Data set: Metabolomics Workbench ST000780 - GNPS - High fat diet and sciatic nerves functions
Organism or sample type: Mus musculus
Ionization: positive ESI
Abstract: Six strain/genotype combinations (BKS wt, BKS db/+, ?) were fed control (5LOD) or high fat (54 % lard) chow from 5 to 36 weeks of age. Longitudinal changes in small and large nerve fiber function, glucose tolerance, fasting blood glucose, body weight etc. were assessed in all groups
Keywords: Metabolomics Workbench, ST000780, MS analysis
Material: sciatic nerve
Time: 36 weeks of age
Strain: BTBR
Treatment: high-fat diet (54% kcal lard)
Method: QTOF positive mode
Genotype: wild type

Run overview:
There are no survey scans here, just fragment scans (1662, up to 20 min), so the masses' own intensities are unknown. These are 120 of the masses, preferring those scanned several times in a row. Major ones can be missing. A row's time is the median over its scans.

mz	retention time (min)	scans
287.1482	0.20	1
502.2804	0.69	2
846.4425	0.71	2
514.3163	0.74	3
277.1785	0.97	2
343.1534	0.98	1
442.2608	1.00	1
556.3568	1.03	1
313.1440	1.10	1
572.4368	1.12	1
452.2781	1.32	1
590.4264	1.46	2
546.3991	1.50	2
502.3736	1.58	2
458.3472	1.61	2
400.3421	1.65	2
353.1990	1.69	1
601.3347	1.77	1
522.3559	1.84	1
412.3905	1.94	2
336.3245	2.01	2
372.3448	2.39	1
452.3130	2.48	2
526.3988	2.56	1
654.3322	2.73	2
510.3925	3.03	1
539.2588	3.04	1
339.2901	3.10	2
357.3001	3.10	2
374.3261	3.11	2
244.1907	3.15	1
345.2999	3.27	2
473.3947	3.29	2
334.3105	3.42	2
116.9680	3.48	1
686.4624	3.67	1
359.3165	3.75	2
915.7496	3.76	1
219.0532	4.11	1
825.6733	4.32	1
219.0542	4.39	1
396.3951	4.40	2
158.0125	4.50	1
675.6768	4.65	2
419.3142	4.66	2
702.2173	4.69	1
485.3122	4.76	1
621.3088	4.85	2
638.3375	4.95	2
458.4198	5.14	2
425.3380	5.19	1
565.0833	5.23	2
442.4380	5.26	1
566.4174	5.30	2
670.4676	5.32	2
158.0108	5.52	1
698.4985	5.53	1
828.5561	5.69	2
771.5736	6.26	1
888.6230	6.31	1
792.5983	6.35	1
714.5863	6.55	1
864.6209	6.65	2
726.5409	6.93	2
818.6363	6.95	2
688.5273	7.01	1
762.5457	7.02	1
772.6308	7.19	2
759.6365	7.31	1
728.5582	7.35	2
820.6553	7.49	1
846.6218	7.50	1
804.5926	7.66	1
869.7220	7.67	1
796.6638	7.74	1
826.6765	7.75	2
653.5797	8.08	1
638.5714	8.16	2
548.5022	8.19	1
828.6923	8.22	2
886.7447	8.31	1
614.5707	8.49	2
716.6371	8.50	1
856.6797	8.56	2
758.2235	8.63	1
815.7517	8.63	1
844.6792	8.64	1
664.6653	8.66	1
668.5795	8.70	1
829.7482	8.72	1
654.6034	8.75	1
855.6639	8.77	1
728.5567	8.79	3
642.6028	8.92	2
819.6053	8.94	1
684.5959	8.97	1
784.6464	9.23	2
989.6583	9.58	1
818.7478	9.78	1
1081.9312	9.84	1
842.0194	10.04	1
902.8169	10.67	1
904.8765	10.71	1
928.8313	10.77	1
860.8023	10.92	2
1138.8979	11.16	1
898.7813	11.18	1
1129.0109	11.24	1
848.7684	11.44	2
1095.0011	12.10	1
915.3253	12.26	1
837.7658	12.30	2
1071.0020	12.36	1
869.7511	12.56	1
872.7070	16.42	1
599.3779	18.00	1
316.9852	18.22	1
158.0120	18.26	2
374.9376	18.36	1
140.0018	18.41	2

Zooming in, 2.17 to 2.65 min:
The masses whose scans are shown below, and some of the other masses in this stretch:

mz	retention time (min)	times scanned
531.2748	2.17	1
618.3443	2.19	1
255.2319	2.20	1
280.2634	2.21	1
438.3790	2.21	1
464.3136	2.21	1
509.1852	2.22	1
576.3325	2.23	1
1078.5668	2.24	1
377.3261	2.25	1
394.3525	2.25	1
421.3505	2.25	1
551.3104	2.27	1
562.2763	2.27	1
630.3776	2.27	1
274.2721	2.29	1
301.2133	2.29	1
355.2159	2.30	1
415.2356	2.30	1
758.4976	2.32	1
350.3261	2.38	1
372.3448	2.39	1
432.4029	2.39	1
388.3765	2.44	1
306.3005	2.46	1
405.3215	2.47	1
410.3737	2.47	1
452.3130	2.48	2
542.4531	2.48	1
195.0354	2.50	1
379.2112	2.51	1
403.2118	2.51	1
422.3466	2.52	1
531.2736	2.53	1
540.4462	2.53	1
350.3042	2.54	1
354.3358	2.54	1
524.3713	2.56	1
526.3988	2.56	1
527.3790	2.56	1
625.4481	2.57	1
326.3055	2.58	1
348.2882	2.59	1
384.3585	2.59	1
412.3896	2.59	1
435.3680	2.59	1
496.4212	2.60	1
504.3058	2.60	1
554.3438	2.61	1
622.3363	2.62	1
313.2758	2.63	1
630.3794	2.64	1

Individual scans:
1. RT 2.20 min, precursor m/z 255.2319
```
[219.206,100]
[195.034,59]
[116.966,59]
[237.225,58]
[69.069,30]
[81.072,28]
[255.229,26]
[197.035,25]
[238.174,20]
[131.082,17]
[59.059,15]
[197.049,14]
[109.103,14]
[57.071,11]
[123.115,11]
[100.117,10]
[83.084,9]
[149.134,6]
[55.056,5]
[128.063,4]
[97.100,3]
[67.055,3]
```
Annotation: Tentative composition C16H31O2+. Some main peaks are unassigned, so the spectrum may be mixed.

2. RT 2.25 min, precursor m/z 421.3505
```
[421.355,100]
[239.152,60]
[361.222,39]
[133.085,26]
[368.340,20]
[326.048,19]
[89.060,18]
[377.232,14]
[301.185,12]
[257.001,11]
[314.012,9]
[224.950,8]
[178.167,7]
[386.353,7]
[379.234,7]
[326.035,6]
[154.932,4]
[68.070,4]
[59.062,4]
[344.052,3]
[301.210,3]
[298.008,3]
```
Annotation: Tentative composition C23H49O6+. A better scan would help confirm this.

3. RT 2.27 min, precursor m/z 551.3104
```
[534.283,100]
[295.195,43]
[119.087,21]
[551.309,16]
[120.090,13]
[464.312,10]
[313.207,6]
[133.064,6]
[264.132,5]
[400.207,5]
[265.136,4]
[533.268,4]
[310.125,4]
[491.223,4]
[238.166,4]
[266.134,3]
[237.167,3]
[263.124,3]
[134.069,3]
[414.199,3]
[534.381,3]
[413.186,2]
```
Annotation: Mass differences fit NH3 to 534.283. No formula scored well. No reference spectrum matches.

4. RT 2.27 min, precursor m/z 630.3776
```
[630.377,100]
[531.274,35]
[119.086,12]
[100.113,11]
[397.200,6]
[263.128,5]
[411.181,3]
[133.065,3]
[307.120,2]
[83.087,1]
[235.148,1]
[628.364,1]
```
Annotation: Fragments with one fitting formula: 119.086 C9H11+, 100.113 C6H14N+. Tentative formulas, best first: C39H52NO6+, score 0.20; C32H57NO9P+, score 0.18. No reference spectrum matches.

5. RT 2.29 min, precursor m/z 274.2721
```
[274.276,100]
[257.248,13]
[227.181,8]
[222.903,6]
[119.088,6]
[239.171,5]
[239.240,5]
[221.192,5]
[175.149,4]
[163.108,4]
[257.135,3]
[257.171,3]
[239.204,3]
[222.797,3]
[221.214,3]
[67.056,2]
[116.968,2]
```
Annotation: Tentative composition C16H36NO2+. A better scan would help confirm this.

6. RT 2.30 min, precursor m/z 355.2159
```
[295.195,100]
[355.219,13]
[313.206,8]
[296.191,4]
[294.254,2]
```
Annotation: Mass differences fit C2H4O2 to 295.195. Tentative formulas, best first: C17H31N4O2S+, score 0.08. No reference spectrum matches.

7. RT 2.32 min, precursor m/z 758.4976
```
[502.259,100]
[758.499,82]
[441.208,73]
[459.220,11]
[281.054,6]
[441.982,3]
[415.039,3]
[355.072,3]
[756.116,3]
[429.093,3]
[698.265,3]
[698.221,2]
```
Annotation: Tentative formulas, best first: C47H68NO7+, score 0.11. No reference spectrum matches.

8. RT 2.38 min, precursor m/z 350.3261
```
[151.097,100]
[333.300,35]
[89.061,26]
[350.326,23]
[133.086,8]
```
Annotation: Tentatively 2-[2-(2-tridecoxyethoxy)ethoxy]ethanol, CCCCCCCCCCCCCOCCOCCOCCO or a related isomer (C19H40O4, [M+NH4]+). Class: Organooxygen compounds.
Peak formulas, by exact mass: m/z 151.097 C6H15O4+; m/z 333.300 C19H41O4+ (NH3 lost); m/z 350.326 precursor

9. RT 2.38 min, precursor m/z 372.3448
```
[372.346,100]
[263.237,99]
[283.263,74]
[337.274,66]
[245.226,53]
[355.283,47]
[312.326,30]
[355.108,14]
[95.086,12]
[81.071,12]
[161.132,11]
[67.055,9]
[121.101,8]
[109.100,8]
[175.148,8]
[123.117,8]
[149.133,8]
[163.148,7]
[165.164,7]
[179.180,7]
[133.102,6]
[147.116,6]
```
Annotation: Tentative composition C22H46NO3+. Some main peaks are unassigned, so the spectrum may be mixed.

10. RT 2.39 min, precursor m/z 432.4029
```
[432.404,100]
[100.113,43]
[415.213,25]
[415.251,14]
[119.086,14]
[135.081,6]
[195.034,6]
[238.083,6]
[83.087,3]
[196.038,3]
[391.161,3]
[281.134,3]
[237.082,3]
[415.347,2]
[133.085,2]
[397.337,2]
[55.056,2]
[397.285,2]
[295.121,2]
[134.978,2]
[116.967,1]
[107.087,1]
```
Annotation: Fragments with one fitting formula: 119.086 C9H11+, 100.113 C6H14N+. No formula scored well. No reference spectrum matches.

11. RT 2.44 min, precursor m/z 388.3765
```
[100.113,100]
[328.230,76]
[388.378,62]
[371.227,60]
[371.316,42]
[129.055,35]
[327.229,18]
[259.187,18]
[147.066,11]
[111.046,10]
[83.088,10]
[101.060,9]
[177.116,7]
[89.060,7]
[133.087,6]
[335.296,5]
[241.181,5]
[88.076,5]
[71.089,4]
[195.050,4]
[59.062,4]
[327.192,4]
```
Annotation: Fragments with one fitting formula: 133.087 C6H13O3+, 129.055 C6H9O3+, 101.060 C5H9O2+, 100.113 C6H14N+, 89.060 C4H9O2+. No formula scored well. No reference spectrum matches.

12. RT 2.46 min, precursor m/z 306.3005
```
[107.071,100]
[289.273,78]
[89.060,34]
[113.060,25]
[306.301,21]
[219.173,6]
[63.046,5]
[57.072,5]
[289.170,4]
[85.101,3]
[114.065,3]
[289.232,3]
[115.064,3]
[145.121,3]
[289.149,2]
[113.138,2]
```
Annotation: Ion C17H40NO3+, likely [M+NH4]+ of C17H36O3; structure open.
Structure candidates for C17H36O3 [M+NH4]+, most likely first: 2-(2-tridecoxyethoxy)ethanol, CCCCCCCCCCCCCOCCOCCO (0.44); 2-[2-(11-methyldodecoxy)ethoxy]ethanol, CC(C)CCCCCCCCCCOCCOCCO (0.03); none of these (0.53)
Peak formulas, by exact mass: m/z 107.071 C4H11O3+; m/z 289.273 C17H37O3+ (NH3 lost); m/z 306.301 precursor

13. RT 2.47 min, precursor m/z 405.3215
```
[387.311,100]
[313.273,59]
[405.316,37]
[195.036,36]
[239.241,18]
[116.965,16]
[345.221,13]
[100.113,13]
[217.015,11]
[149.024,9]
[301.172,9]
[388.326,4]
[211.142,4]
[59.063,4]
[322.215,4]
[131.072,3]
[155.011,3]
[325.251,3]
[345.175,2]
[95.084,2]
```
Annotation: The ion is C22H45O6+. Another ion of the same compound would help confirm this.
Peak formulas, by exact mass: m/z 313.273 C19H37O3+ (C3H8O3 lost); m/z 387.311 C22H43O5+ (H2O lost)

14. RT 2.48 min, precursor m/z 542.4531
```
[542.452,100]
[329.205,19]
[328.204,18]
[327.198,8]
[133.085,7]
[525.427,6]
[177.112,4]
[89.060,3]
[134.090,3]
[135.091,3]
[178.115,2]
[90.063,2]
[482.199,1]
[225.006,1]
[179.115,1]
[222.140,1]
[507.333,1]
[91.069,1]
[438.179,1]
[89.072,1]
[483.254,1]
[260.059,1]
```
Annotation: Tentative composition C28H62NO8+. The selected precursor is its M+2 isotope peak.

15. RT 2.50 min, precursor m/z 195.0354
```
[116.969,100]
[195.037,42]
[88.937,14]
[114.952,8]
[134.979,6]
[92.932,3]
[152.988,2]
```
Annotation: Likely inorganic or metal-containing ion.

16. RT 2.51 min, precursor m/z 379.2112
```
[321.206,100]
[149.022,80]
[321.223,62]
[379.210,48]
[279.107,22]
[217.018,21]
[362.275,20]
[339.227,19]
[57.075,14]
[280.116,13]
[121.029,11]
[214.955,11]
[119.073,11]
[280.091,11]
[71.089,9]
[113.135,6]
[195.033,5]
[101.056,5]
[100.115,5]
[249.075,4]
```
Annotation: Tentative composition C21H31O6+.

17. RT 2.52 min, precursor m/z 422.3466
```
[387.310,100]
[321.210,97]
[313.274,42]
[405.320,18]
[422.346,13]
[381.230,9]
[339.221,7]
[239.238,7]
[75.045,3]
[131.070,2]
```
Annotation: Tentatively [3-(2,3-dihydroxypropoxy)-2-hydroxypropyl] hexadecanoate, CCCCCCCCCCCCCCCC(=O)OCC(O)COCC(O)CO or a related isomer (C22H44O6, [M+NH4]+). Class: Glycerolipids.
Peak formulas, by exact mass: m/z 313.274 C19H37O3+; m/z 387.310 C22H43O5+ (H2O + NH3 lost); m/z 405.320 C22H45O6+ (NH3 lost); m/z 422.346 precursor

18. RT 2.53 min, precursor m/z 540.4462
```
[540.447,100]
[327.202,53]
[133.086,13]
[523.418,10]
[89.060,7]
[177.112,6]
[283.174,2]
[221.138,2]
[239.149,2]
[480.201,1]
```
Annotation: Ion C28H62NO8+, likely [M+NH4]+ of C28H58O8; structure open.
Structure candidates for C28H58O8 [M+NH4]+, most likely first: CCCCCCCCCCCCCCOCCOCCOCCOCCOCCOCCOCCO (0.26); CCCCCCCCCCCCC(C)OCCOCCOCCOCCOCCOCCOCCO (in silico) (0.06); none of these (0.68)
Peak formulas, by exact mass: m/z 283.174 C12H27O7+; m/z 327.202 C14H31O8+; m/z 523.418 C28H59O8+ (NH3 lost); m/z 540.447 precursor

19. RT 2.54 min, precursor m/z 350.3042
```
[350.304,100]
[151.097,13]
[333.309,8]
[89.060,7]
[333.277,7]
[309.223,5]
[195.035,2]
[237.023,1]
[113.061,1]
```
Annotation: Tentative composition C22H40NO2+. A better scan would help confirm this.

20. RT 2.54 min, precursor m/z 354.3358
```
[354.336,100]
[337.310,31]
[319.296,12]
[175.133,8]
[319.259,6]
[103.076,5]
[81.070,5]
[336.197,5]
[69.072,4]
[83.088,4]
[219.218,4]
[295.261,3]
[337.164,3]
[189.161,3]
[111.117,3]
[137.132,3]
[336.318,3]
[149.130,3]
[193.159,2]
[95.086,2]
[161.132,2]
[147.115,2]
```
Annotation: Tentative composition C22H44NO2+.

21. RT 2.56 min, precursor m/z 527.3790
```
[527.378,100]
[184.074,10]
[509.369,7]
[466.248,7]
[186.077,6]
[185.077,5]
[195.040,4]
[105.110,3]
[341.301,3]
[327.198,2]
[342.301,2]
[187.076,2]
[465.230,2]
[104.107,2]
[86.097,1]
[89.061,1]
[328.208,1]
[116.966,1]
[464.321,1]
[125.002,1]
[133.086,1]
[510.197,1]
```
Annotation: Mass differences fit H2O to 509.369. Fragments with one fitting formula: 104.107 C5H14NO+, 89.061 C4H9O2+, 86.097 C5H12N+. Commonly read as 104.107 (choline), though other structures fit. No formula scored well. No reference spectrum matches.

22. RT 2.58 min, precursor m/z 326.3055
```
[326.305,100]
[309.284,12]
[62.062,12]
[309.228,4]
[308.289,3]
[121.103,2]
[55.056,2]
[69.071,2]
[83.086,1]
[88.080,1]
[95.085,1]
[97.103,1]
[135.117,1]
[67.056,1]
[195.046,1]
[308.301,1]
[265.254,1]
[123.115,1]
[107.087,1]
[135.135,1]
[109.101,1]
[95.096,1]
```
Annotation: Tentative composition C20H40NO2+. A better scan would help confirm this.

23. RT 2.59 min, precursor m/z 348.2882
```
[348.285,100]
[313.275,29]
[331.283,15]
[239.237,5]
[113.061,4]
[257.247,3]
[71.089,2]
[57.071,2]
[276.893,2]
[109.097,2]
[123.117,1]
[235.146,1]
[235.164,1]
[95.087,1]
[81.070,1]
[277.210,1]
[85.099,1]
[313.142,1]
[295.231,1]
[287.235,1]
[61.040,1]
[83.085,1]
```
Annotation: Fragments with one fitting formula: 123.117 C9H15+, 113.061 C6H9O2+. No formula scored well. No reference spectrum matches.

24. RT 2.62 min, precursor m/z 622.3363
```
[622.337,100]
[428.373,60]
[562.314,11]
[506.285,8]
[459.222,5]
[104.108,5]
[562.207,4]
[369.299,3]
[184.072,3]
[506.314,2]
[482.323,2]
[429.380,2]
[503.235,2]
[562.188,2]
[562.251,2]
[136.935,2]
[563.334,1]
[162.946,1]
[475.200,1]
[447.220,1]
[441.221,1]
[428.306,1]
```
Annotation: Mass differences fit C2H4O2 to 562.314. Fragments with one fitting formula: 104.108 C5H14NO+. No formula scored well. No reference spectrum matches.

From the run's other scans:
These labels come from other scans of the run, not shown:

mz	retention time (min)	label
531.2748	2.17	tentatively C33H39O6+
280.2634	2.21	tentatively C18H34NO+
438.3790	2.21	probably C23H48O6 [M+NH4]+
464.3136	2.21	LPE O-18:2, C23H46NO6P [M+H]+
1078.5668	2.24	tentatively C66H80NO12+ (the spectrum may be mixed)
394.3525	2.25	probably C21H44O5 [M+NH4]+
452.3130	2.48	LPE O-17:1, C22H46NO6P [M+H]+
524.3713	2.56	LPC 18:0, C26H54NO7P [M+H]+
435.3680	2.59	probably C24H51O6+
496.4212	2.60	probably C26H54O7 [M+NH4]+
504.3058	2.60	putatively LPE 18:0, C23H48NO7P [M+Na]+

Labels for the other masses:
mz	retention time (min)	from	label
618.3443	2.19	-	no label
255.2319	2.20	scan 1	tentatively C16H31O2+ (the spectrum may be mixed)
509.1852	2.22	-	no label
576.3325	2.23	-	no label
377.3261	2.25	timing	probably [M+H]+ of the molecule that gives 394.3525 (C21H44O5)
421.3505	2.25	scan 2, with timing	probably [M+H]+ of the molecule that gives 438.3790 (C23H48O6)
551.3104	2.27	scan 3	no label
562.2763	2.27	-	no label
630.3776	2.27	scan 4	no label
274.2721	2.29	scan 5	tentatively C16H36NO2+
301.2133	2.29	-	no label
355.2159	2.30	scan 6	no label
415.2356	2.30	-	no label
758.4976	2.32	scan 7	no label
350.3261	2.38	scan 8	tentatively 2-[2-(2-tridecoxyethoxy)ethoxy]ethanol or an isomer, C19H40O4 [M+NH4]+, usually a lab contaminant
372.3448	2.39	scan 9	tentatively C22H46NO3+ (the spectrum may be mixed)
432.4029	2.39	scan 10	no label
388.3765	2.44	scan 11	no label
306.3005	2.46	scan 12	probably C17H36O3 [M+NH4]+
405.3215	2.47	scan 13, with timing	probably [M+H]+ of the molecule that gives 422.3466 (C22H44O6), usually a lab contaminant
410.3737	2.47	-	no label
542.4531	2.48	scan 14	perhaps an isotope peak of C28H62NO8+
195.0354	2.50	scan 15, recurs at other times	probably an inorganic or metal-containing ion (perhaps background, or a peak's tail)
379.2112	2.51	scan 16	tentatively C21H31O6+
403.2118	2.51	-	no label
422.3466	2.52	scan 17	tentatively [3-(2,3-dihydroxypropoxy)-2-hydroxypropyl] hexadecanoate or an isomer, C22H44O6 [M+NH4]+, usually a lab contaminant
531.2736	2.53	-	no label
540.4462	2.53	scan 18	probably C28H58O8 [M+NH4]+
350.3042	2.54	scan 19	tentatively C22H40NO2+
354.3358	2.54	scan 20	tentatively C22H44NO2+
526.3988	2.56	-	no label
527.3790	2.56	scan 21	no label
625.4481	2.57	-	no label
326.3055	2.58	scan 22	tentatively C20H40NO2+
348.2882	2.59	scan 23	no label
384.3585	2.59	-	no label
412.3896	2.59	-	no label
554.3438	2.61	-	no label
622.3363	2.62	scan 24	no label
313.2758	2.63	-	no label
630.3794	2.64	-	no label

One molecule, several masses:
- At 2.21 min, 2 masses probably come from one molecule, C23H48O6: 438.3790 [M+NH4]+ and 421.3505 [M+H]+.
- At 2.25 min, 2 masses probably come from one molecule, C21H44O5: 394.3525 [M+NH4]+ and 377.3261 [M+H]+.
- At 2.52 min, 2 masses probably come from one molecule, tentatively [3-(2,3-dihydroxypropoxy)-2-hydroxypropyl] hexadecanoate or an isomer (C22H44O6), usually a lab contaminant: 422.3466 [M+NH4]+ and 405.3215 [M+H]+.